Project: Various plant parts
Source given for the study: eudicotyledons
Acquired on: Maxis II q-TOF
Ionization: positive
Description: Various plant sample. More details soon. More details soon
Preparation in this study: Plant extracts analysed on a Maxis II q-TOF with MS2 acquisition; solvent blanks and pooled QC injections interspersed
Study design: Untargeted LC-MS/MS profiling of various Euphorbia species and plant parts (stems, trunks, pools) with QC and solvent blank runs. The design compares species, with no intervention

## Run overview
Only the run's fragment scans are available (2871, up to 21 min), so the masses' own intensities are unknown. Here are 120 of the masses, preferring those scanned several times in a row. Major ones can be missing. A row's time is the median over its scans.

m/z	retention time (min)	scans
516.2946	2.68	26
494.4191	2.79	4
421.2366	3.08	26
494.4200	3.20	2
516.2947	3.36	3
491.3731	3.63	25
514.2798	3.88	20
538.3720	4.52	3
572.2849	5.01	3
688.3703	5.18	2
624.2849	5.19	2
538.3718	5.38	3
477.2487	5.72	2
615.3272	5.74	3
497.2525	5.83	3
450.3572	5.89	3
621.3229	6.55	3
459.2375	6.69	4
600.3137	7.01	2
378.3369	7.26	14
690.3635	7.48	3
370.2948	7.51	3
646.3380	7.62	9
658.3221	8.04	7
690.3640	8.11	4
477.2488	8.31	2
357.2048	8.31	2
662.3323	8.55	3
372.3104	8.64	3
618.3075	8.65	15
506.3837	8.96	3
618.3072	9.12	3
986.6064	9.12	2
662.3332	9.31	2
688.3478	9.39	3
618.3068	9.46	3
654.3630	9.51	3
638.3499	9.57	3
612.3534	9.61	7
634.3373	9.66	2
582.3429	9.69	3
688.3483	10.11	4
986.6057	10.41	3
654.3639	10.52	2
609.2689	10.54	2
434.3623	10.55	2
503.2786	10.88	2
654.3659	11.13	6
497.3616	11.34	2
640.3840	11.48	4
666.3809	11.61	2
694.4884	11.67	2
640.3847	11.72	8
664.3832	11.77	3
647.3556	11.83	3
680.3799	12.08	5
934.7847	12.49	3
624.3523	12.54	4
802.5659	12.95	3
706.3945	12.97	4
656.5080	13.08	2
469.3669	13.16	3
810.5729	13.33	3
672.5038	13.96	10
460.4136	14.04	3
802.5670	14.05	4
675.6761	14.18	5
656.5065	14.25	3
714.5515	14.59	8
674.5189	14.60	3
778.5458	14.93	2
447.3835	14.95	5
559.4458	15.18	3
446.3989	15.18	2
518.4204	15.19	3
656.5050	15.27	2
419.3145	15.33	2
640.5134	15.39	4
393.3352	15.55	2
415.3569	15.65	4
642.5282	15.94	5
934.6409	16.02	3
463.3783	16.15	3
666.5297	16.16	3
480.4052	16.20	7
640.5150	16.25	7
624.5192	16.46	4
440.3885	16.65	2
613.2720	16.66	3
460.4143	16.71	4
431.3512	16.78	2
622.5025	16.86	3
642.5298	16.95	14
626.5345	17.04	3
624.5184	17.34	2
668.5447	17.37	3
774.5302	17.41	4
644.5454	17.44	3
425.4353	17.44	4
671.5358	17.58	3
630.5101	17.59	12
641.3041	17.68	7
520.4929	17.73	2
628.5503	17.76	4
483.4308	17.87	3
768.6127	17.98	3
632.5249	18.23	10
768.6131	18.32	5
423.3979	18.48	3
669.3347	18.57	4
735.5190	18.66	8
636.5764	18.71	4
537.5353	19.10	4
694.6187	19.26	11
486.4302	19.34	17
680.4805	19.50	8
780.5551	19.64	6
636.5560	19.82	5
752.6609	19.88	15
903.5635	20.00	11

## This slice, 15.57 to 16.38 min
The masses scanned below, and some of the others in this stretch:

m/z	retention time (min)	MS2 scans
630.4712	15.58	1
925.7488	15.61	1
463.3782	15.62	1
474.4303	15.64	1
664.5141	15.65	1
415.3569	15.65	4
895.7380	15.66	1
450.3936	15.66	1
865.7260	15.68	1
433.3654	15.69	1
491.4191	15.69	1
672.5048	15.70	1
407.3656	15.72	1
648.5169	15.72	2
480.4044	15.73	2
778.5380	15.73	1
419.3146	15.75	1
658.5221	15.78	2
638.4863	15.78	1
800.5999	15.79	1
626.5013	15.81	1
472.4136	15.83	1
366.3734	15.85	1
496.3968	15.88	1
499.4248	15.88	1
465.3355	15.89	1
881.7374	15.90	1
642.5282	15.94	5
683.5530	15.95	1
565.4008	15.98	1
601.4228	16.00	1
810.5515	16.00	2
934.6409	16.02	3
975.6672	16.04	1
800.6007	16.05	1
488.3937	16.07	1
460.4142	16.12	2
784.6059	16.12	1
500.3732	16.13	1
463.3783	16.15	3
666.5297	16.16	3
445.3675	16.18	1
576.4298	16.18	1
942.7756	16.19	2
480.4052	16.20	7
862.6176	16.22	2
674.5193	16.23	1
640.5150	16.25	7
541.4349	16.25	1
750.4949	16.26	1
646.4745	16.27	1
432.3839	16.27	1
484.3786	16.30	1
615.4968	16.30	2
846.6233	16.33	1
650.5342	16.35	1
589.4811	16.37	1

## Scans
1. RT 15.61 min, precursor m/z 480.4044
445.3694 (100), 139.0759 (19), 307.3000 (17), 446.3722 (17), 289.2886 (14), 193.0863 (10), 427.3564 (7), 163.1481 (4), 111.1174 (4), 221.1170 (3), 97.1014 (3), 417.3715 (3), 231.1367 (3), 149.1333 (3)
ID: Ion C29H54NO4+, likely [M+NH4]+ of C29H50O4; structure open.

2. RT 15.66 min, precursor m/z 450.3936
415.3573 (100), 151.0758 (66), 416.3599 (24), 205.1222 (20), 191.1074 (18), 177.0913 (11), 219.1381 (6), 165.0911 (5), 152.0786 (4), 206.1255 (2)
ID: Ion C28H52NO3+, likely [M+NH4]+ of C28H48O3; structure open. Confidence 0.88. Class: Prenol lipids.
Assigned peaks:
  415.3573 C28H47O2+ (loss of H2O + NH3)
  219.1381 C14H19O2+
  205.1222 C13H17O2+
  177.0913 C11H13O2+
  165.0911 C10H13O2+
  151.0758 C9H11O2+

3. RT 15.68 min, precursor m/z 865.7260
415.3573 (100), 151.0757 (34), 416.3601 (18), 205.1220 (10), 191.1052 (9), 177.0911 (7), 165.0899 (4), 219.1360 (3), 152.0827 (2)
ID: Appears at about the same time as scan 2, and the two masses fit one molecule, C28H48O3, as [M+NH4]+ there and [2M+H]+ here. The ion is then C56H97O6+.
Assigned peaks:
  415.3573 C28H47O2+
  205.1220 C13H17O2+
  191.1052 C12H15O2+
  177.0911 C11H13O2+
  151.0757 C9H11O2+

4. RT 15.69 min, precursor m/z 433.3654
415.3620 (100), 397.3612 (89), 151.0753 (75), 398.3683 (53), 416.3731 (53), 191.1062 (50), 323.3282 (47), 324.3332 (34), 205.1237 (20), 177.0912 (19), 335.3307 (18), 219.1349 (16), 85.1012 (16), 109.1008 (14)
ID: Tentative composition C28H49O3+. This scan alone may not settle the call. Much of the strong signal is not assigned to this ion.

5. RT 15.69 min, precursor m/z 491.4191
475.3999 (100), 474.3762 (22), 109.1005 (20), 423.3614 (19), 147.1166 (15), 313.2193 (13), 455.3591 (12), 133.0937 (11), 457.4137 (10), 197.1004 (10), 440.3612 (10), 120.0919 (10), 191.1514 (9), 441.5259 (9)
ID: Ion formula C30H55N2O3+; adduct and structure open. Another ion of the same compound would help confirm this. Confidence 0.93.
Assigned peaks:
  475.3999 C30H53NO3+•
  147.1166 C11H15+
  109.1005 C8H13+

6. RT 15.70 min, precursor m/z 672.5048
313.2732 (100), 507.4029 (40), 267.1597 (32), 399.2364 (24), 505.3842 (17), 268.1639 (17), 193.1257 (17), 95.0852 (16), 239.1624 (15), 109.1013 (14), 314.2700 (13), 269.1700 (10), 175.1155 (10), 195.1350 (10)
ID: By mass alone: 109.1013 C8H13+, 95.0852 C7H11+. No confident formula. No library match.

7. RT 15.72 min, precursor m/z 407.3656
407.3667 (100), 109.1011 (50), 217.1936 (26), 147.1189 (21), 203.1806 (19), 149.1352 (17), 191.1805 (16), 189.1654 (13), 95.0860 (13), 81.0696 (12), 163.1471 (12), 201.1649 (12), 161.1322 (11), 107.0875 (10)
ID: Ion C30H47+, likely [M+H-2H2O]+ of C30H50O2; structure open. This scan alone may not settle the call. Confidence 0.73.
Assigned peaks:
  407.3667 precursor
  217.1936 C16H25+
  163.1471 C12H19+
  161.1322 C12H17+
  109.1011 C8H13+
  95.0860 C7H11+
  81.0696 C6H9+

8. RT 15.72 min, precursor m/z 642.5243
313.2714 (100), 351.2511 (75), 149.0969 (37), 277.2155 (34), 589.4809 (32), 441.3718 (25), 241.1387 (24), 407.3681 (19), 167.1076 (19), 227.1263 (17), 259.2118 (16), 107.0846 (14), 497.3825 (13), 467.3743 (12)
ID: By mass alone: 107.0846 C8H11+. No confident formula. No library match.

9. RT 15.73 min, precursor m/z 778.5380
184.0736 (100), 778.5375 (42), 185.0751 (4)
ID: Ion C44H77NO8P+, likely [M+H]+ of C44H76NO8P; structure open. Confidence 0.96. Class: Glycerophospholipids.
Assigned peaks:
  778.5375 precursor
  184.0736 C5H15NO4P+

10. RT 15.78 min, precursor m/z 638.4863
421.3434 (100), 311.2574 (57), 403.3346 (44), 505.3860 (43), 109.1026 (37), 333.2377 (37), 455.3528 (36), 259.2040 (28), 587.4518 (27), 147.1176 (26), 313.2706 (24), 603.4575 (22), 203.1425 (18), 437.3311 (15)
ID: No confident formula. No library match.

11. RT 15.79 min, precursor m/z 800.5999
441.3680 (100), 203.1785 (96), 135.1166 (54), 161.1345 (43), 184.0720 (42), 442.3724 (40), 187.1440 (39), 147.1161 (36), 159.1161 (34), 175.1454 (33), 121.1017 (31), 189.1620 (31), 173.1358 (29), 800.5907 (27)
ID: By mass alone: 159.1161 C12H15+, 147.1161 C11H15+, 135.1166 C10H15+. No confident formula. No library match.

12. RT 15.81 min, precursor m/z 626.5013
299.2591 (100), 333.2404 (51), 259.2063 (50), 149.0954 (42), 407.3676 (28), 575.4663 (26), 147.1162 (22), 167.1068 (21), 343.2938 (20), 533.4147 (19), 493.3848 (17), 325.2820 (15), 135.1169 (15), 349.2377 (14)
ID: Tentative composition C36H68NO7+. This scan alone may not settle the call. Confidence 0.65.
Assigned peaks:
  533.4147 C33H57O5+
  493.3848 C30H53O5+
  333.2404 C21H33O3+
  299.2591 C21H33N+•
  259.2063 C18H27O+
  167.1068 C10H15O2+
  149.0954 C10H13O+
  147.1162 C11H15+
  135.1169 C10H15+

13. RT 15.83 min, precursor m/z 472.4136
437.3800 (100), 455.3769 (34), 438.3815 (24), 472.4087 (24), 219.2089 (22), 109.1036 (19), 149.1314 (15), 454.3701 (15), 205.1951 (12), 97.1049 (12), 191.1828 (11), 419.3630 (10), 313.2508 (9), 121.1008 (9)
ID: Ion C31H54NO2+, likely [M+NH4]+ of C31H50O2; structure open.

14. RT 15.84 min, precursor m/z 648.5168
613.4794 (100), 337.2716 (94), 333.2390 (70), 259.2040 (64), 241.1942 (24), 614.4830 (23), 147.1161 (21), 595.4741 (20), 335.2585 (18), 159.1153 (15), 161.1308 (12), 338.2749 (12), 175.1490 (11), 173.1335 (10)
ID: Tentative composition C39H70NO6+.
Assigned peaks:
  613.4794 C39H65O5+ (loss of H2O + NH3)
  337.2716 C21H37O3+
  335.2585 C21H35O3+
  333.2390 C21H33O3+
  259.2040 C18H27O+
  241.1942 C18H25+
  159.1153 C12H15+
  147.1161 C11H15+

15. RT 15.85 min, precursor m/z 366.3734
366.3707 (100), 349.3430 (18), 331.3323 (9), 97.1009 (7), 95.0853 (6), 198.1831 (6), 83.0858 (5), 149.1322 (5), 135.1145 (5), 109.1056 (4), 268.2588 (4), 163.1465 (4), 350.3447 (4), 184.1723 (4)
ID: Tentative composition C24H48NO+. This scan alone may not settle the call.

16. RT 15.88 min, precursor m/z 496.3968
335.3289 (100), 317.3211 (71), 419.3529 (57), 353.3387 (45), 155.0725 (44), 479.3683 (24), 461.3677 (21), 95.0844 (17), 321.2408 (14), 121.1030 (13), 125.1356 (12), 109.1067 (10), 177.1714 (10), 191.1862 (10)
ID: Ion formula C29H54NO5+; adduct and structure open. Confidence 0.99.
Assigned peaks:
  479.3683 C29H51O5+ (loss of NH3)
  419.3529 C27H47O3+ (loss of C2H7NO2)
  353.3387 C23H45O2+
  335.3289 C23H43O+
  321.2408 C20H33O3+
  317.3211 C23H41+
  155.0725 C11H9N+•
  95.0844 C7H11+

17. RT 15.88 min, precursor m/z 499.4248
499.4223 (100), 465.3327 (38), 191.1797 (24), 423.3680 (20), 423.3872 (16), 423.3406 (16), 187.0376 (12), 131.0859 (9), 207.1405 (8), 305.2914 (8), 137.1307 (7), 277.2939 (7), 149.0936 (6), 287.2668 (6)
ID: By mass alone: 131.0859 C10H11+. No confident formula. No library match.

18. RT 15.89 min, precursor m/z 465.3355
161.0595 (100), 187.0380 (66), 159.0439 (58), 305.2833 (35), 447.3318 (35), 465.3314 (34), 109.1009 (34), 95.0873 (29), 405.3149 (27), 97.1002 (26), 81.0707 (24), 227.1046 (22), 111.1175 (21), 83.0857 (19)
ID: Mass differences fit C2H4O2 to 405.3149. By mass alone: 111.1175 C8H15+, 109.1009 C8H13+, 97.1002 C7H13+, 83.0857 C6H11+. No confident formula. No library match.

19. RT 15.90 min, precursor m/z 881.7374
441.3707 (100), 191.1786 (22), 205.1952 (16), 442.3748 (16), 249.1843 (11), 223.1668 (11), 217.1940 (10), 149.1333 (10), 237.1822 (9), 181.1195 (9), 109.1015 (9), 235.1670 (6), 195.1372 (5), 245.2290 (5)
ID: Tentative composition C60H97O4+. Confidence 0.88.
Assigned peaks:
  441.3707 C30H49O2+
  249.1843 C16H25O2+
  235.1670 C15H23O2+
  217.1940 C16H25+
  205.1952 C15H25+
  195.1372 C12H19O2+
  191.1786 C14H23+
  109.1015 C8H13+

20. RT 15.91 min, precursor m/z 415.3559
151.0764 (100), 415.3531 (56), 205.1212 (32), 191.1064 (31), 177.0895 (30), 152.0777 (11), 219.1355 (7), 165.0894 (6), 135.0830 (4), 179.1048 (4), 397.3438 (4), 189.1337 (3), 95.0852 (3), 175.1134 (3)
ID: This mass peaks at the same time as that of scan 2, and the two masses fit one molecule, C28H48O3, as [M+NH4]+ there and [M+H-H2O]+ here. That would make the ion C28H47O2+.

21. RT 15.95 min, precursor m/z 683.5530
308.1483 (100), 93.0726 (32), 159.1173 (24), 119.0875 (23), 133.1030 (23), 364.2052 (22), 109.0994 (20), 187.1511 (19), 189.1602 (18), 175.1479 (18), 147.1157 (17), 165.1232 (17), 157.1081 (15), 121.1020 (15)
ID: By mass alone: 159.1173 C12H15+, 147.1157 C11H15+. No confident formula. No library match.

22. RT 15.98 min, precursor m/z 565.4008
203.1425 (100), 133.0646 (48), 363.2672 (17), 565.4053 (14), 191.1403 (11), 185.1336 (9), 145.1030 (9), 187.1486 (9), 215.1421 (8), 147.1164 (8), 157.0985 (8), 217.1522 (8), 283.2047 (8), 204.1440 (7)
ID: Likely Canthaxanthin (Euglenanone), CC(C=CC=C(C)C=CC1=C(C)C(=O)CCC1(C)C)=CC=CC=C(C)C=CC=C(C)C=CC1=C(C)C(=O)CCC1(C)C (C40H52O2, [M+H]+). Confidence 0.70. Class: Prenol lipids.
Assigned peaks:
  565.4053 precursor
  363.2672 C26H35O+
  283.2047 C20H27O+
  215.1421 C15H19O+
  203.1425 C14H19O+ (piece *C=C(C)C=CC1=C(C)C(=O)CCC1(C)C)
  187.1486 C14H19+
  147.1164 C11H15+
  133.0646 C9H9O+
Possible structures for C40H52O2 [M+H]+ (probability):
  70% Canthaxanthin (Euglenanone), CC(C=CC=C(C)C=CC1=C(C)C(=O)CCC1(C)C)=CC=CC=C(C)C=CC=C(C)C=CC1=C(C)C(=O)CCC1(C)C
  5% CC(C=CC=C(C)C=CC1=CC(=O)C(C)CC1(C)C)=CC=CC=C(C)C=CC=C(C)C=CC1=C(C)C(=O)CCC1(C)C
  3% CC(C=CC=C(C)C=CC1=C(C)C(=O)CCC1(C)C)=CC=CC=C(C)C=CC=C(C)C=CC1C=C(C)C(=O)CC1(C)C
  22% none of these

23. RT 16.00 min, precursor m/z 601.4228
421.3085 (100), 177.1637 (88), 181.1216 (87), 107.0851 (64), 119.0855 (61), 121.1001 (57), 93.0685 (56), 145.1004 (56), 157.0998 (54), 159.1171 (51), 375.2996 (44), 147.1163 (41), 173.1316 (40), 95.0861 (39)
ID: Ion formula C40H57O4+; adduct and structure open. Confidence 1.00. Class: Prenol lipids.
Assigned peaks:
  421.3085 C29H41O2+
  181.1216 C11H17O2+
  177.1637 C13H21+
  173.1316 C13H17+
  159.1171 C12H15+
  157.0998 C12H13+
  147.1163 C11H15+
  145.1004 C11H13+
  119.0855 C9H11+
  107.0851 C8H11+
  95.0861 C7H11+
  93.0685 C7H9+

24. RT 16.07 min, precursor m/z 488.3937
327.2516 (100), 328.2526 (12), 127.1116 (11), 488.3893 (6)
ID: Tentative composition C27H54NO6+.
Assigned peaks:
  488.3893 precursor
  327.2516 C19H35O4+
  127.1116 C8H15O+

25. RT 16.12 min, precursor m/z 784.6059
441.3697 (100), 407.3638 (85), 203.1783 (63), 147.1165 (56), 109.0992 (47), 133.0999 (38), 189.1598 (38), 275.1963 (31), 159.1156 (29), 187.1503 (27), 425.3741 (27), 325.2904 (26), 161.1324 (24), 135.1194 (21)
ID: Ion C48H82NO7+, likely [M+NH4]+ of C48H78O7; structure open. Confidence 0.79.
Assigned peaks:
  441.3697 C30H49O2+
  425.3741 C30H49O+
  407.3638 C30H47+
  203.1783 C15H23+
  161.1324 C12H17+
  159.1156 C12H15+
  147.1165 C11H15+

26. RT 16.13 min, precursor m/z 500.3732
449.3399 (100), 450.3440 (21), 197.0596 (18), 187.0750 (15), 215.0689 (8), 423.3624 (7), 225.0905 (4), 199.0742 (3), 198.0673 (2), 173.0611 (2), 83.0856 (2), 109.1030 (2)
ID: Tentative composition C31H50NO4+.

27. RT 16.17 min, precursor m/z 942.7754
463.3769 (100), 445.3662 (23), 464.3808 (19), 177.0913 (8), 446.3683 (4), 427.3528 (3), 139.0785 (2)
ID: Ion C58H104NO8+, likely [2M+NH4]+ of C29H50O4; structure open. Another ion of the same compound would help confirm this. Confidence 0.82.
Assigned peaks:
  463.3769 C29H51O4+
  445.3662 C29H49O3+
  177.0913 C11H13O2+

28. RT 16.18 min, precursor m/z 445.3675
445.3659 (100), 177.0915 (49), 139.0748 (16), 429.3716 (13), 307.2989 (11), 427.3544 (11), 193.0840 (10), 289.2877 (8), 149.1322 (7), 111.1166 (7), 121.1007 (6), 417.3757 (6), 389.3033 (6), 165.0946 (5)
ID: Appears at about the same time as scan 27, and the two masses fit one molecule, C29H50O4, as [2M+NH4]+ there and [M+H-H2O]+ here. So this ion is probably C29H49O3+.
Assigned peaks:
  445.3659 precursor
  427.3544 C29H47O2+ (loss of H2O)
  389.3033 C25H41O3+ (loss of C4H8)
  307.2989 C21H39O+
  289.2877 C21H37+
  193.0840 C11H13O3+
  177.0915 C11H13O2+
  149.1322 C11H17+
  139.0748 C8H11O2+
  111.1166 C8H15+

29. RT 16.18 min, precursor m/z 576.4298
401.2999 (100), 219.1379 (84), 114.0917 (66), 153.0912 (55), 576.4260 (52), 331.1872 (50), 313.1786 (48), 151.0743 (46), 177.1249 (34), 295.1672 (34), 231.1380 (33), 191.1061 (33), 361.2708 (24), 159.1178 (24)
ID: By mass alone: 153.0912 C9H13O2+, 114.0917 C6H12NO+. No confident formula. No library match.

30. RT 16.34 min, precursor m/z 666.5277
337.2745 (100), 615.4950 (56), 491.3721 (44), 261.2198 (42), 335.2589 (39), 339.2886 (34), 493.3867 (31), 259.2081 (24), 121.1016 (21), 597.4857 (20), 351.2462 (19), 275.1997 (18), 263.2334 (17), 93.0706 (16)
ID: Tentative composition C39H72NO7+. Confidence 0.82.
Assigned peaks:
  493.3867 C30H53O5+
  491.3721 C30H51O5+
  339.2886 C21H39O3+
  275.1997 C18H27O2+
  261.2198 C18H29O+
  93.0706 C7H9+

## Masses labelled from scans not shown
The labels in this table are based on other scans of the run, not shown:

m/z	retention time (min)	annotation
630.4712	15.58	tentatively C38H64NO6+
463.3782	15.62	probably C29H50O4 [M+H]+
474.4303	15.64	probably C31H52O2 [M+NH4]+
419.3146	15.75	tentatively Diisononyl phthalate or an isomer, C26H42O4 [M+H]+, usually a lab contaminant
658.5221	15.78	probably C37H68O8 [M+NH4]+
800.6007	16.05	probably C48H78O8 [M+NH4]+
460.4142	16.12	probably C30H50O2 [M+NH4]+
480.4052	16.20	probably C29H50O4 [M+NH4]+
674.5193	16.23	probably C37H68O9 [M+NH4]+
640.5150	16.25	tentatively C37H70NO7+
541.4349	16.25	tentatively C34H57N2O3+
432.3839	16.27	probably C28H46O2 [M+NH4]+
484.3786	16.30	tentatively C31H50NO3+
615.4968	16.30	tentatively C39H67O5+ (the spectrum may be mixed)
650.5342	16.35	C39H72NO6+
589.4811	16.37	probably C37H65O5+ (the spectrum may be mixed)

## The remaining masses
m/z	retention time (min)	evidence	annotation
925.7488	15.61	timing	probably [2M+H]+ of the molecule that gives 463.3782 (C29H50O4)
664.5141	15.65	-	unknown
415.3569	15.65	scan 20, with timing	probably [M+H-H2O]+ of the molecule that gives 450.3936 (C28H48O3)
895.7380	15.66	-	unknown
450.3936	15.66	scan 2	probably C28H48O3 [M+NH4]+
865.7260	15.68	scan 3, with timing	probably [2M+H]+ of the molecule that gives 450.3936 (C28H48O3)
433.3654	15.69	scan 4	tentatively C28H49O3+ (the spectrum may be mixed)
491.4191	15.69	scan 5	probably C30H55N2O3+
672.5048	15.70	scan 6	unknown
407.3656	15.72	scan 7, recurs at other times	probably C30H50O2 [M+H-2H2O]+ (perhaps background, or a peak's tail)
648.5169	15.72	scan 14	tentatively C39H70NO6+
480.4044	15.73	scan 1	probably C29H50O4 [M+NH4]+
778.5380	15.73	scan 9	probably C44H76NO8P [M+H]+
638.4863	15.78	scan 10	unknown
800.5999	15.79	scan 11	unknown
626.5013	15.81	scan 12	tentatively C36H68NO7+
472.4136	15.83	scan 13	probably C31H50O2 [M+NH4]+
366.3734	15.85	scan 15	tentatively C24H48NO+
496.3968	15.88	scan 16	C29H54NO5+
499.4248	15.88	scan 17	unknown
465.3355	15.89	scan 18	unknown
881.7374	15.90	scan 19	tentatively C60H97O4+
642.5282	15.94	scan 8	unknown
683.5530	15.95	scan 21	unknown
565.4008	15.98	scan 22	likely Canthaxanthin (Euglenanone), C40H52O2 [M+H]+
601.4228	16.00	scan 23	C40H57O4+
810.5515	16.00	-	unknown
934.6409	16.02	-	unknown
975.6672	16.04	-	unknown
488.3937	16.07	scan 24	tentatively C27H54NO6+
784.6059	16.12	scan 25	probably C48H78O7 [M+NH4]+
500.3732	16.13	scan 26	tentatively C31H50NO4+
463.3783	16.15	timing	probably [M+H]+ of the molecule that gives 480.4052 (C29H50O4)
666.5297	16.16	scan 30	tentatively C39H72NO7+
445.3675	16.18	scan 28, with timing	probably [M+H-H2O]+ of the molecule that gives 480.4052 (C29H50O4)
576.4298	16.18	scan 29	unknown
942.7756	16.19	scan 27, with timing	probably [2M+NH4]+ of the molecule that gives 480.4052 (C29H50O4)
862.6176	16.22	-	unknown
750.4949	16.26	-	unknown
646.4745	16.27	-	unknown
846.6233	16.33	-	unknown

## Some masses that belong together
- At 15.62 min, 2 masses probably come from one molecule, C29H50O4: 463.3782 [M+H]+ and 925.7488 [2M+H]+.
- At 15.66 min, 3 masses probably come from one molecule, C28H48O3: 450.3936 [M+NH4]+, 415.3569 [M+H-H2O]+ and 865.7260 [2M+H]+.
- At 16.20 min, 4 masses probably come from one molecule, C29H50O4: 480.4052 [M+NH4]+, 463.3783 [M+H]+, 445.3675 [M+H-H2O]+ and 942.7756 [2M+NH4]+.